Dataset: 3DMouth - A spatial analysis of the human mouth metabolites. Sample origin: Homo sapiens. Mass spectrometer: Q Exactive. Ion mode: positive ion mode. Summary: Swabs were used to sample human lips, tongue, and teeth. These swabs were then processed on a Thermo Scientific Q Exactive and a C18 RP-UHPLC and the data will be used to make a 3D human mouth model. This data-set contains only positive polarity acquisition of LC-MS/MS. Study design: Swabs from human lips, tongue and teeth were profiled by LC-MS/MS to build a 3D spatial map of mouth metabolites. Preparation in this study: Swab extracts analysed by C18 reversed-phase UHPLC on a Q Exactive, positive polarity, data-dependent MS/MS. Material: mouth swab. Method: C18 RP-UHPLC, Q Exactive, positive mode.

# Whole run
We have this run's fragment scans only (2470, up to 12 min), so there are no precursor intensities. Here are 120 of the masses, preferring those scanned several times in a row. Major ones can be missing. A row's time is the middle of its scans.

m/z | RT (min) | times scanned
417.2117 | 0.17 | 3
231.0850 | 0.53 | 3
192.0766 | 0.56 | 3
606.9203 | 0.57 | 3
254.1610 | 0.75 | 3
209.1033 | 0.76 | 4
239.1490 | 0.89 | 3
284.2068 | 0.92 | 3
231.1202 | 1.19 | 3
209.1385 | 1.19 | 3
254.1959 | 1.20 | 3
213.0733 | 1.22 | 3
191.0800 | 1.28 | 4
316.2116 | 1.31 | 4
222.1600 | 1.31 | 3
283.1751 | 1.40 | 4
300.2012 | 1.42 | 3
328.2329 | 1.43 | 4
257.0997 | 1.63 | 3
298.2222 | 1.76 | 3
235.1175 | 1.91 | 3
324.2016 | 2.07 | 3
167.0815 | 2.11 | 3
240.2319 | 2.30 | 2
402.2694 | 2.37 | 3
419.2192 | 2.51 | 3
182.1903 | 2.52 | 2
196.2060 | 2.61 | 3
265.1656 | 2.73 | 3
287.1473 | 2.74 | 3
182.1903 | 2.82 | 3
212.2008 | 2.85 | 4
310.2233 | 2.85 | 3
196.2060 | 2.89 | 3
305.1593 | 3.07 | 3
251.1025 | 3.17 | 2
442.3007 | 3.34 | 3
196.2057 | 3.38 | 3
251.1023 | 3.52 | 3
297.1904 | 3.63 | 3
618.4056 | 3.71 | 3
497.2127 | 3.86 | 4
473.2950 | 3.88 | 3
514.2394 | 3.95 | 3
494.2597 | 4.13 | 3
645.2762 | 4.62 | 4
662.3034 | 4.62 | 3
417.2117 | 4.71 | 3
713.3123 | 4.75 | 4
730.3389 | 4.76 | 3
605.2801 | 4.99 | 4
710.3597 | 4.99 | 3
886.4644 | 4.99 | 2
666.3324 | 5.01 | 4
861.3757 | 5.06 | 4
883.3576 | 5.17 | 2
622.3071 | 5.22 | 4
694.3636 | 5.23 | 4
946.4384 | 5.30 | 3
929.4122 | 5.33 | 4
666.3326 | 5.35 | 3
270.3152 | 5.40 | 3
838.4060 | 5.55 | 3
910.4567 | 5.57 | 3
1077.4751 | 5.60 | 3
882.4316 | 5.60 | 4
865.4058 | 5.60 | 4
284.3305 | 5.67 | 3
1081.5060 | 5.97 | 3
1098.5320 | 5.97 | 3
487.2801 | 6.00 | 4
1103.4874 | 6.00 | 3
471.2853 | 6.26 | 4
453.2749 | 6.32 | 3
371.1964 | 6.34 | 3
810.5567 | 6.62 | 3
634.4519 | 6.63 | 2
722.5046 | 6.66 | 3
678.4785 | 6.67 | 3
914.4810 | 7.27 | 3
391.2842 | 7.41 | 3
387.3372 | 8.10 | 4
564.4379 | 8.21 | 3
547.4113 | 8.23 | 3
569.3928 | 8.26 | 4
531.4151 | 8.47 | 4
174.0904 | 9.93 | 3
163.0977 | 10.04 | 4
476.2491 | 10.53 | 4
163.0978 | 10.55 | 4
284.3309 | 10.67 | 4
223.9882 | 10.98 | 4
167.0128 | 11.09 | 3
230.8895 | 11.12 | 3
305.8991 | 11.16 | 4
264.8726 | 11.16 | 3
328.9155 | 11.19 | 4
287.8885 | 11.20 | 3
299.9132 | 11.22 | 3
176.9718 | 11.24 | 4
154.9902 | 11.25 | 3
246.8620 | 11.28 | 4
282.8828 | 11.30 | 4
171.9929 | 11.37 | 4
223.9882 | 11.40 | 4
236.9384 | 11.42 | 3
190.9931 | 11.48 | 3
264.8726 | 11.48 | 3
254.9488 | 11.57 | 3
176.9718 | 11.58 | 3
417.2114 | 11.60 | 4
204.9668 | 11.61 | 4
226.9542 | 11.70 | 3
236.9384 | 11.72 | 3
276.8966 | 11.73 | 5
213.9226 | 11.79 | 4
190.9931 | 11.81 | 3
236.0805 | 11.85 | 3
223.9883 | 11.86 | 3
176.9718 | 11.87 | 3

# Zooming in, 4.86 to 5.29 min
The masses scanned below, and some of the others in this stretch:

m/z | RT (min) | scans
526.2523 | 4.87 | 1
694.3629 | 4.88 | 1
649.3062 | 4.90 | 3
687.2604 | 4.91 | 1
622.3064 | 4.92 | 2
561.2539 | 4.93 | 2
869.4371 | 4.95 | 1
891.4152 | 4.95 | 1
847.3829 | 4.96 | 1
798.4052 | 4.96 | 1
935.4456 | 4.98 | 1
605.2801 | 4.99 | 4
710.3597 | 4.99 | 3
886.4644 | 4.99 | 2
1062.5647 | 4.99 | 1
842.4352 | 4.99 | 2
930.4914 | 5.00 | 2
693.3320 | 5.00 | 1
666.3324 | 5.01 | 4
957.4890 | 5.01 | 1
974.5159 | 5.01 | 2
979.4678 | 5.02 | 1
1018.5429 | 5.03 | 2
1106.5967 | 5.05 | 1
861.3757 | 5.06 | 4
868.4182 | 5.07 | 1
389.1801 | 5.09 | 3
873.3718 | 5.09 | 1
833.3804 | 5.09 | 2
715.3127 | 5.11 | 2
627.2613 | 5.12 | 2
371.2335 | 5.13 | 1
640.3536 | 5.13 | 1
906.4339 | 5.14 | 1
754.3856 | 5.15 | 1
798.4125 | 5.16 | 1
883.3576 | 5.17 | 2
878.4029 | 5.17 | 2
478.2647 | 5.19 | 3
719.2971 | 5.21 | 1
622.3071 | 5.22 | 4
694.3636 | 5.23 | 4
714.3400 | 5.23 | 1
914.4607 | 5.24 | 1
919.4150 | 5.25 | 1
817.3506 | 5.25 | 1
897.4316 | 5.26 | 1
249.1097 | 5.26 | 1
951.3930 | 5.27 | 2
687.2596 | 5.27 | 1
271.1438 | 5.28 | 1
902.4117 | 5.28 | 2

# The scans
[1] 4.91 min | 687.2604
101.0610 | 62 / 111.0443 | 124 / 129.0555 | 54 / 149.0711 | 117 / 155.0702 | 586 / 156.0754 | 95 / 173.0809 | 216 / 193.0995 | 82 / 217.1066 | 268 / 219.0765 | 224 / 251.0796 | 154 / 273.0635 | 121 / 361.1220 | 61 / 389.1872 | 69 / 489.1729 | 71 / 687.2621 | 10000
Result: Likely formula C30H48O15 ([M+K]+, ion C30H48KO15+). This ion alone may not settle the call. (p = 0.75).
Peaks: 687.2621 C30H48KO15+ (precursor); 489.1729 C20H34KO11+; 217.1066 C10H17O5+; 193.0995 C10H18KO+; 129.0555 C6H9O3+; 111.0443 C6H7O2+; 101.0610 C5H9O2+

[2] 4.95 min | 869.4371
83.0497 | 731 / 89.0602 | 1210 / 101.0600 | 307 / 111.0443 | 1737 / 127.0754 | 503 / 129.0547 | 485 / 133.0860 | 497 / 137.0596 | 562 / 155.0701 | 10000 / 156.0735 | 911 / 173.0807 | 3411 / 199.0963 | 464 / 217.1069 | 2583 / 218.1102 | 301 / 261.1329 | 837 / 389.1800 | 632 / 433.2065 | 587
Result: Tentative composition C40H69O20+. This ion alone may not settle the call. (p = 0.81).
Peaks: 433.2065 C20H33O10+; 389.1800 C18H29O9+; 261.1329 C12H21O6+; 217.1069 C10H17O5+; 199.0963 C10H15O4+; 137.0596 C8H9O2+; 129.0547 C6H9O3+; 127.0754 C7H11O2+; 111.0443 C6H7O2+; 89.0602 C4H9O2+; 83.0497 C5H7O+

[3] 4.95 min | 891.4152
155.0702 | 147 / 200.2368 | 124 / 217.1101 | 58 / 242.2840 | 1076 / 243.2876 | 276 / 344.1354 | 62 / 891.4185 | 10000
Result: Tentative composition C40H68NaO20+. This ion alone may not settle the call.

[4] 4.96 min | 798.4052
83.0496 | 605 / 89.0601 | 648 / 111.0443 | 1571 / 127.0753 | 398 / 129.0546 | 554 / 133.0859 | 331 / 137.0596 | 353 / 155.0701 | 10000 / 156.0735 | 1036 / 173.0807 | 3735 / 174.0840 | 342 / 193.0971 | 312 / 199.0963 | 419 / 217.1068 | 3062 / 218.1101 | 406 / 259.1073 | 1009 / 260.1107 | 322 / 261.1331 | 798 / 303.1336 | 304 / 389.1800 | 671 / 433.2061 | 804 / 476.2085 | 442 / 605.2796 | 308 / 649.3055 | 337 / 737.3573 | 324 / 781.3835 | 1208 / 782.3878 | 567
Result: Neutral losses: NH3 to 781.3835. By mass alone: 89.0601 C4H9O2+.

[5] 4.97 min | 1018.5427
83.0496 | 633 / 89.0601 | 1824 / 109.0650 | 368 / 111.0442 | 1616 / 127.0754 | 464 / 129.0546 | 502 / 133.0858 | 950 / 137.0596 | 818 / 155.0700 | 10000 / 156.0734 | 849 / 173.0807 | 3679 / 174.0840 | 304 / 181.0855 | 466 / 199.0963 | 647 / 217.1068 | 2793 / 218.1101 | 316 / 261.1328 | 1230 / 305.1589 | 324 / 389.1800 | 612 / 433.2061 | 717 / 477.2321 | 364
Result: Tentative composition C46H84NO23+. (p = 0.58).
Peaks: 433.2061 C20H33O10+; 389.1800 C18H29O9+; 261.1328 C12H21O6+; 217.1068 C10H17O5+; 199.0963 C10H15O4+; 181.0855 C10H13O3+; 137.0596 C8H9O2+; 129.0546 C6H9O3+; 127.0754 C7H11O2+; 111.0442 C6H7O2+; 89.0601 C4H9O2+; 83.0496 C5H7O+

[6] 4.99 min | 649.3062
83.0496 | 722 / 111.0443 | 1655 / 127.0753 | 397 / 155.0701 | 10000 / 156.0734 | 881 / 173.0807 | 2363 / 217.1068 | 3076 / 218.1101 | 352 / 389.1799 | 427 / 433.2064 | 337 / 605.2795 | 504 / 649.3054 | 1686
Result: Tentative composition C30H49O15+. (p = 0.66).
Peaks: 649.3054 C30H49O15+ (precursor); 605.2795 C28H45O14+ (C2H4O lost); 389.1799 C18H29O9+; 217.1068 C10H17O5+; 111.0443 C6H7O2+; 83.0496 C5H7O+
Structure candidates for C30H48O15 [M+H]+, most likely first: O=C1CCCCC(=O)OCCOCCOC(=O)CCCCC(=O)OCCOCCOC(=O)CCCCC(=O)OCCOCCO1 (in silico), p=22%; not listed, p=78%

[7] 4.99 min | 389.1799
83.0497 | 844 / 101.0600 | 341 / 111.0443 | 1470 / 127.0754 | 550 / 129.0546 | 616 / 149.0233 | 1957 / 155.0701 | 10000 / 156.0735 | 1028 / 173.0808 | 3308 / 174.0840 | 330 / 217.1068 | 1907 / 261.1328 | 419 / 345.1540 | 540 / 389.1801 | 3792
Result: [M+H]+ of C18H28O9; best candidate, uncertain: 1,4,7,14,17-pentaoxacyclotricosane-8,13,18,23-tetrone, O=C1CCCCC(=O)OCCOC(=O)CCCCC(=O)OCCOCCO1. (p = 0.65).
Peaks: 389.1801 C18H29O9+ (precursor); 345.1540 C16H25O8+ (C2H4O lost); 261.1328 C12H21O6+; 217.1068 C10H17O5+; 149.0233 C8H5O3+; 129.0546 C6H9O3+; 127.0754 C7H11O2+; 111.0443 C6H7O2+; 83.0497 C5H7O+
Structure candidates for C18H28O9 [M+H]+, most likely first: 1,4,7,14,17-pentaoxacyclotricosane-8,13,18,23-tetrone, O=C1CCCCC(=O)OCCOC(=O)CCCCC(=O)OCCOCCO1, p=65%; not listed, p=35%

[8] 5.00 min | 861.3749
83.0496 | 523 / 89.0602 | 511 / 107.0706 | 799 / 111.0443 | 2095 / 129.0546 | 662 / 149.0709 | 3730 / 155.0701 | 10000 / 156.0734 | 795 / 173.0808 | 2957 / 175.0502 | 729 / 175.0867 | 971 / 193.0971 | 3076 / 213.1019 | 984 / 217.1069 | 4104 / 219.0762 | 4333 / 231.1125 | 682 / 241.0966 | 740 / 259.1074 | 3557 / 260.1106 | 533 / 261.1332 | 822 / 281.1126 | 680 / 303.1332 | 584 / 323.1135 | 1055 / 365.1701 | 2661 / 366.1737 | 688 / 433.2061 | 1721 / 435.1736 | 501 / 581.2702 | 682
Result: By mass alone: 107.0706 C4H11O3+, 89.0602 C4H9O2+.

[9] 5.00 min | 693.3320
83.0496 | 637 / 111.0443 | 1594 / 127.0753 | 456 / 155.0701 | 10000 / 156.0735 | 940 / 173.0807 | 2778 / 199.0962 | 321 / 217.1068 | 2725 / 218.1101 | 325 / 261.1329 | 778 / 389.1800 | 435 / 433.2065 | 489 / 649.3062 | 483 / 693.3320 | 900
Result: Likely formula C32H52O16 ([M+H]+, ion C32H53O16+). (p = 0.77).
Peaks: 693.3320 C32H53O16+ (precursor); 649.3062 C30H49O15+ (C2H4O lost); 433.2065 C20H33O10+; 389.1800 C18H29O9+; 261.1329 C12H21O6+; 217.1068 C10H17O5+; 127.0753 C7H11O2+; 111.0443 C6H7O2+; 83.0496 C5H7O+

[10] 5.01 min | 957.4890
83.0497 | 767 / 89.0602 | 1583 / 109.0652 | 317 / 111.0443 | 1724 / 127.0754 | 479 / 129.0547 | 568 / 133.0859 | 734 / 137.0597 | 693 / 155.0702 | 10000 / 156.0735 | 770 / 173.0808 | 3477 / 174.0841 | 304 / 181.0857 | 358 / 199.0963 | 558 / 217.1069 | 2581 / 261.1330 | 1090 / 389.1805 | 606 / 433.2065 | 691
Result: Tentative composition C44H77O22+. This ion alone may not settle the call. (p = 0.77).
Peaks: 433.2065 C20H33O10+; 389.1805 C18H29O9+; 261.1330 C12H21O6+; 217.1069 C10H17O5+; 199.0963 C10H15O4+; 137.0597 C8H9O2+; 129.0547 C6H9O3+; 127.0754 C7H11O2+; 111.0443 C6H7O2+; 89.0602 C4H9O2+; 83.0497 C5H7O+

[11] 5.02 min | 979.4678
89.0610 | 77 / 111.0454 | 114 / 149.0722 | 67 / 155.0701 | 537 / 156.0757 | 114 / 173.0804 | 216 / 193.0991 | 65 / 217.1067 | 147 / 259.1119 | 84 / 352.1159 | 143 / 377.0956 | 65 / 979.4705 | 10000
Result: Tentative composition C44H76NaO22+. This ion alone may not settle the call. (p = 0.74).
Peaks: 979.4705 C44H76NaO22+ (precursor); 111.0454 C6H7O2+; 89.0610 C4H9O2+

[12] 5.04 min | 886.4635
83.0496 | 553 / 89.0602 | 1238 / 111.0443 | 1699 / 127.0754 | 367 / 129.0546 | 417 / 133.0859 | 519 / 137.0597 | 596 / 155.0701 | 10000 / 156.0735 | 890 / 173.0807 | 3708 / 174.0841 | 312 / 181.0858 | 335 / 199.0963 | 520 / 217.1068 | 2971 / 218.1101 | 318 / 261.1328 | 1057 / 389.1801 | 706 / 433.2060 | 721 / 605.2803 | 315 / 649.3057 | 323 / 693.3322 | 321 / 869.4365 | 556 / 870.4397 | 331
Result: Tentative composition C40H72NO20+. (p = 0.84).
Peaks: 869.4365 C40H69O20+ (NH3 lost); 433.2060 C20H33O10+; 389.1801 C18H29O9+; 261.1328 C12H21O6+; 217.1068 C10H17O5+; 199.0963 C10H15O4+; 137.0597 C8H9O2+; 129.0546 C6H9O3+; 111.0443 C6H7O2+; 89.0602 C4H9O2+; 83.0496 C5H7O+

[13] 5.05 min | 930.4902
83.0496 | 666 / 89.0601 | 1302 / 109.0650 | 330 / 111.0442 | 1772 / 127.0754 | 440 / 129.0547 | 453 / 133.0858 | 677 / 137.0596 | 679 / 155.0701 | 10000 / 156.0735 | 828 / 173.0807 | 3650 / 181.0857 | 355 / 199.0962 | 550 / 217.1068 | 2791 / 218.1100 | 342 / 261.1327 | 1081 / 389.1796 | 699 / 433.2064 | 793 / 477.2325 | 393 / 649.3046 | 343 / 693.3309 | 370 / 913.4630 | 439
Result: Tentative composition C42H76NO21+. (p = 0.58).
Peaks: 913.4630 C42H73O21+ (NH3 lost); 433.2064 C20H33O10+; 389.1796 C18H29O9+; 261.1327 C12H21O6+; 217.1068 C10H17O5+; 199.0962 C10H15O4+; 137.0596 C8H9O2+; 129.0547 C6H9O3+; 127.0754 C7H11O2+; 111.0442 C6H7O2+; 89.0601 C4H9O2+; 83.0496 C5H7O+

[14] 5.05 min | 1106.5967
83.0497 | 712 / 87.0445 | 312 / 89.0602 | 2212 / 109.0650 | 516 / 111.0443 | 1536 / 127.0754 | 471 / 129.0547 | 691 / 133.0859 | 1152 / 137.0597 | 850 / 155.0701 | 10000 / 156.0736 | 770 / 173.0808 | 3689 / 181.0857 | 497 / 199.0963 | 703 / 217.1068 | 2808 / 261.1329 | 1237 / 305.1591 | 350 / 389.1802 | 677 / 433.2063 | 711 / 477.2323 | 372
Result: Likely formula C50H88O25 ([M+NH4]+, ion C50H92NO25+). (p = 0.77).
Peaks: 433.2063 C20H33O10+; 389.1802 C18H29O9+; 261.1329 C12H21O6+; 217.1068 C10H17O5+; 199.0963 C10H15O4+; 181.0857 C10H13O3+; 137.0597 C8H9O2+; 129.0547 C6H9O3+; 127.0754 C7H11O2+; 111.0443 C6H7O2+; 109.0650 C7H9O+; 89.0602 C4H9O2+; 83.0497 C5H7O+

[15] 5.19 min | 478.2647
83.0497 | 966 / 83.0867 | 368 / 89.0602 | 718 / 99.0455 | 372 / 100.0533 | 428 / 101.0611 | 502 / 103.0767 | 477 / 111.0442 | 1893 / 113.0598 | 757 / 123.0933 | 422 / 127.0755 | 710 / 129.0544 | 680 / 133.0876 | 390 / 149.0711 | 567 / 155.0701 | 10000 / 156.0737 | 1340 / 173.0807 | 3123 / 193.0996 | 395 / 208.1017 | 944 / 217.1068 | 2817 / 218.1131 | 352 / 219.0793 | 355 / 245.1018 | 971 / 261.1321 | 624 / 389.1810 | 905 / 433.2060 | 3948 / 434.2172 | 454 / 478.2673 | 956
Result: Neutral losses: C2H7N to 433.2060. By mass alone: 101.0611 C5H9O2+, 89.0602 C4H9O2+.

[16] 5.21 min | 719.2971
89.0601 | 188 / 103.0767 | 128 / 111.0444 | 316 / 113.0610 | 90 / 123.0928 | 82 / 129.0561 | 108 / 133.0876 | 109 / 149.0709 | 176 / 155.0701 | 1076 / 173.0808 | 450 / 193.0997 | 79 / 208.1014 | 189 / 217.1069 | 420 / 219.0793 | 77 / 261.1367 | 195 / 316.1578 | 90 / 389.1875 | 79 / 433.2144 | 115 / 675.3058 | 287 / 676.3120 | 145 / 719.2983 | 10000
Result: Neutral losses: CO2 to 675.3058. By mass alone: 123.0928 C7H11N2+, 113.0610 C6H9O2+, 103.0767 C5H11O2+, 89.0601 C4H9O2+.

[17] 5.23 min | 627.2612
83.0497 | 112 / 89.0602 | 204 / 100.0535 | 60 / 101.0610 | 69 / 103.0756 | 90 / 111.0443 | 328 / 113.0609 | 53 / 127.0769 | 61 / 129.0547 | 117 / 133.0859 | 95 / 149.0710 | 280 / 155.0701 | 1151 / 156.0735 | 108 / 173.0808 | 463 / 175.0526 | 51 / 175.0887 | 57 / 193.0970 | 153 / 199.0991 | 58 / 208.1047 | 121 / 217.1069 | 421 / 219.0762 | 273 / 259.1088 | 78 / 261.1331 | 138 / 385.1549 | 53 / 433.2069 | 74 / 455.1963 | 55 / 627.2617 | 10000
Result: Tentative composition C28H44NaO14+. This ion alone may not settle the call. (p = 0.70).
Peaks: 627.2617 C28H44NaO14+ (precursor); 217.1069 C10H17O5+; 129.0547 C6H9O3+; 113.0609 C6H9O2+; 111.0443 C6H7O2+; 103.0756 C5H11O2+; 101.0610 C5H9O2+; 89.0602 C4H9O2+; 83.0497 C5H7O+

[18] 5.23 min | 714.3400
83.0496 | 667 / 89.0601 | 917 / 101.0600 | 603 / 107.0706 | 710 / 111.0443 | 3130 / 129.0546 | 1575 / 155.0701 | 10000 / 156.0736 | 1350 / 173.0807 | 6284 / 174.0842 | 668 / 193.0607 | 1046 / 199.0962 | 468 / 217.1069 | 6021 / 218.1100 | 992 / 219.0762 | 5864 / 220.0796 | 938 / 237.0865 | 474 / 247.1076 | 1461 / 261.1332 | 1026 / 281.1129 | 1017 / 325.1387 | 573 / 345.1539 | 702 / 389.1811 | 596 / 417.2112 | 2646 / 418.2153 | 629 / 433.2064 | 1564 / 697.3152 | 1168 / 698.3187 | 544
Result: Neutral losses: NH3 to 697.3152. By mass alone: 107.0706 C4H11O3+, 89.0601 C4H9O2+.

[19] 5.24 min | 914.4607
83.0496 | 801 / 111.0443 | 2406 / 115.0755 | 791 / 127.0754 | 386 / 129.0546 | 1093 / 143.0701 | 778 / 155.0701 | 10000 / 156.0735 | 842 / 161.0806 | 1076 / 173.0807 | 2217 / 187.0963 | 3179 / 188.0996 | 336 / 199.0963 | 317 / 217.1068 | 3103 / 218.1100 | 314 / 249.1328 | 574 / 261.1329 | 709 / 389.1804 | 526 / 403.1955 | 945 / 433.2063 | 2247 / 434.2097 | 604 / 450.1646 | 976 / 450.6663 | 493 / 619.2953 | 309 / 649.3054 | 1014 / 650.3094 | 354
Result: Likely formula C41H68O21 ([M+NH4]+, ion C41H72NO21+). (p = 0.90).
Peaks: 649.3054 C30H49O15+; 450.1646 C18H28NO12+; 433.2063 C20H33O10+; 403.1955 C19H31O9+; 389.1804 C18H29O9+; 261.1329 C12H21O6+; 249.1328 C11H21O6+; 217.1068 C10H17O5+; 187.0963 C9H15O4+; 161.0806 C7H13O4+; 143.0701 C7H11O3+; 129.0546 C6H9O3+; 115.0755 C6H11O2+; 111.0443 C6H7O2+; 83.0496 C5H7O+

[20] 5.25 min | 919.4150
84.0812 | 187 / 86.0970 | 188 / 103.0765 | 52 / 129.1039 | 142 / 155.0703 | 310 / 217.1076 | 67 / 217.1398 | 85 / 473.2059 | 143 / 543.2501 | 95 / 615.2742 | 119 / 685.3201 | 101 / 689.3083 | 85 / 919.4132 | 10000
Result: Elutes with scan 19, and together they fit one molecule, C41H68O21, as [M+NH4]+ there and [M+Na]+ here. From this scan alone: By mass alone: 103.0765 C5H11O2+, 86.0970 C5H12N+, 84.0812 C5H10N+.

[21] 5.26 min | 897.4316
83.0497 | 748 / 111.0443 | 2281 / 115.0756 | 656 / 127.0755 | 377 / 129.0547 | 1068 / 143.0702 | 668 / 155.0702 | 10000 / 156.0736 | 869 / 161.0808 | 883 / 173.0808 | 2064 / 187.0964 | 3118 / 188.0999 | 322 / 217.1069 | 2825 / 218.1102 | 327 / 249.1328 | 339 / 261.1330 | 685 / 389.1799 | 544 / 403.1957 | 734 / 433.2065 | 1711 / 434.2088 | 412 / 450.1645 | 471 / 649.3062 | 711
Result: Appears at about the same time as scan 19, and the two masses fit one molecule, C41H68O21, as [M+NH4]+ there and [M+H]+ here. The ion is then C41H69O21+.
Peaks: 649.3062 C30H49O15+; 433.2065 C20H33O10+; 403.1957 C19H31O9+; 389.1799 C18H29O9+; 261.1330 C12H21O6+; 217.1069 C10H17O5+; 187.0964 C9H15O4+; 161.0808 C7H13O4+; 143.0702 C7H11O3+; 129.0547 C6H9O3+; 115.0756 C6H11O2+; 111.0443 C6H7O2+; 83.0497 C5H7O+

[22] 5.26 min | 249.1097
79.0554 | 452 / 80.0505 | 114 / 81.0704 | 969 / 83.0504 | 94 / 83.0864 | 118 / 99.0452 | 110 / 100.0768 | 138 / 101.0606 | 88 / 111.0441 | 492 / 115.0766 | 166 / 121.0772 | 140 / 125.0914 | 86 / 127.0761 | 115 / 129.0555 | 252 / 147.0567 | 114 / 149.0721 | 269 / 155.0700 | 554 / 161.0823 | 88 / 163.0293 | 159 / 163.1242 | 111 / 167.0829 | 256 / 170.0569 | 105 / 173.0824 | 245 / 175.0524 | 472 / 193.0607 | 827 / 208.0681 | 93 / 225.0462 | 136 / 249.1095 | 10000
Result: Likely formula C12H18O4 ([M+Na]+, ion C12H18NaO4+). (p = 0.89).
Peaks: 249.1095 C12H18NaO4+ (precursor); 170.0569 C8H10O4+•; 161.0823 C7H13O4+ (C5H5Na lost); 129.0555 C6H9O3+; 127.0761 C7H11O2+; 115.0766 C6H11O2+; 111.0441 C6H7O2+; 101.0606 C5H9O2+; 99.0452 C5H7O2+; 83.0864 C6H11+; 83.0504 C5H7O+; 81.0704 C6H9+; 79.0554 C6H7+

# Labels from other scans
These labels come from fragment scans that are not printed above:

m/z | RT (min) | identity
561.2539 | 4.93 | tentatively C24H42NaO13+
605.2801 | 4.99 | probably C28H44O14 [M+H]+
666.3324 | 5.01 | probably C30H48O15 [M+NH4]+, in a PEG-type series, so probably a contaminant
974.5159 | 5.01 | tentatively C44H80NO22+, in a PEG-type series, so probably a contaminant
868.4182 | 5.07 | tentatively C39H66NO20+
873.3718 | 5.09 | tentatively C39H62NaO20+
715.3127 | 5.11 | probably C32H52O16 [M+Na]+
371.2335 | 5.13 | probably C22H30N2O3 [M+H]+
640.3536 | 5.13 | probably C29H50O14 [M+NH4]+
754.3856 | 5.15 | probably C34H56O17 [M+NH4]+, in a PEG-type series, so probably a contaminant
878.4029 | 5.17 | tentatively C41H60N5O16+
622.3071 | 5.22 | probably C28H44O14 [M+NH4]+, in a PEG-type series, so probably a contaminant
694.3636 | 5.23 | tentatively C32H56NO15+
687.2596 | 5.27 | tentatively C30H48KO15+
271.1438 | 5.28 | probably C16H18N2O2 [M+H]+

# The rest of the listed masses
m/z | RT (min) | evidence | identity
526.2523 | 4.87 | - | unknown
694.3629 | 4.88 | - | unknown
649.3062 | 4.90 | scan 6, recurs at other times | tentatively C30H49O15+ (perhaps background, or a peak's tail)
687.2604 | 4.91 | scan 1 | probably C30H48O15 [M+K]+
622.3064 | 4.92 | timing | probably [M+NH4]+ of the molecule that gives 605.2801 (C28H44O14)
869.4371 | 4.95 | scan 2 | tentatively C40H69O20+
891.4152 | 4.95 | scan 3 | tentatively C40H68NaO20+, in a PEG-type series, so probably a contaminant
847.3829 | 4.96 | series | likely a PEG-type polymer or detergent, in a series 44.026 Da apart in neutral mass
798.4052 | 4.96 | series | likely a PEG-type polymer or detergent, in a series 44.026 Da apart in neutral mass
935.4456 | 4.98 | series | likely a PEG-type polymer or detergent, in a series 44.026 Da apart in neutral mass
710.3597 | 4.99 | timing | probably [M+NH4]+ of the molecule that gives 693.3320 (C32H52O16)
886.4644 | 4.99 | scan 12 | tentatively C40H72NO20+, in a PEG-type series, so probably a contaminant
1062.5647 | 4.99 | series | likely a PEG-type polymer or detergent, in a series 44.026 Da apart in neutral mass
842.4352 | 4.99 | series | likely a PEG-type polymer or detergent, in a series 44.026 Da apart in neutral mass
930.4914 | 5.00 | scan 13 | tentatively C42H76NO21+, in a PEG-type series, so probably a contaminant
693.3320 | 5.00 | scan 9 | probably C32H52O16 [M+H]+
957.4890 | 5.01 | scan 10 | tentatively C44H77O22+
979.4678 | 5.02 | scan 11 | tentatively C44H76NaO22+, in a PEG-type series, so probably a contaminant
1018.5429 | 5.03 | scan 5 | tentatively C46H84NO23+, in a PEG-type series, so probably a contaminant
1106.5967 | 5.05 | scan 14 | probably C50H88O25 [M+NH4]+, in a PEG-type series, so probably a contaminant
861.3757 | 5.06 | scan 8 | unknown
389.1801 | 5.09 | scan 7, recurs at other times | tentatively 1,4,7,14,17-pentaoxacyclotricosane-8,13,18,23-tetrone, C18H28O9 [M+H]+, usually a lab contaminant (perhaps background, or a peak's tail)
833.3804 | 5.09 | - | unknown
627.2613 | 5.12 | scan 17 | tentatively C28H44NaO14+
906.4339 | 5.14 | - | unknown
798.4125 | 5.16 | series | likely a PEG-type polymer or detergent, in a series 44.026 Da apart in neutral mass
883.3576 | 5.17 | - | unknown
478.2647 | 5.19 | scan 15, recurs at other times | unknown (perhaps background, or a peak's tail)
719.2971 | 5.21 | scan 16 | unknown
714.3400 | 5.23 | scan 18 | unknown
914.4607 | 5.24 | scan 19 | probably C41H68O21 [M+NH4]+
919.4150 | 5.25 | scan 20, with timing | probably [M+Na]+ of the molecule that gives 914.4607 (C41H68O21)
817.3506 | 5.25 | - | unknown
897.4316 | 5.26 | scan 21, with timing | probably [M+H]+ of the molecule that gives 914.4607 (C41H68O21)
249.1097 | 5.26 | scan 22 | probably C12H18O4 [M+Na]+
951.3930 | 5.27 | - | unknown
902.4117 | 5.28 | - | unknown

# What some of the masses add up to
- At 4.99 min, 2 masses probably come from one molecule, C28H44O14: 605.2801 [M+H]+ and 622.3064 [M+NH4]+.
- At 5.00 min, 2 masses probably come from one molecule, C32H52O16: 693.3320 [M+H]+ and 710.3597 [M+NH4]+.
- At 5.24 min, 3 masses probably come from one molecule, C41H68O21: 914.4607 [M+NH4]+, 897.4316 [M+H]+ and 919.4150 [M+Na]+.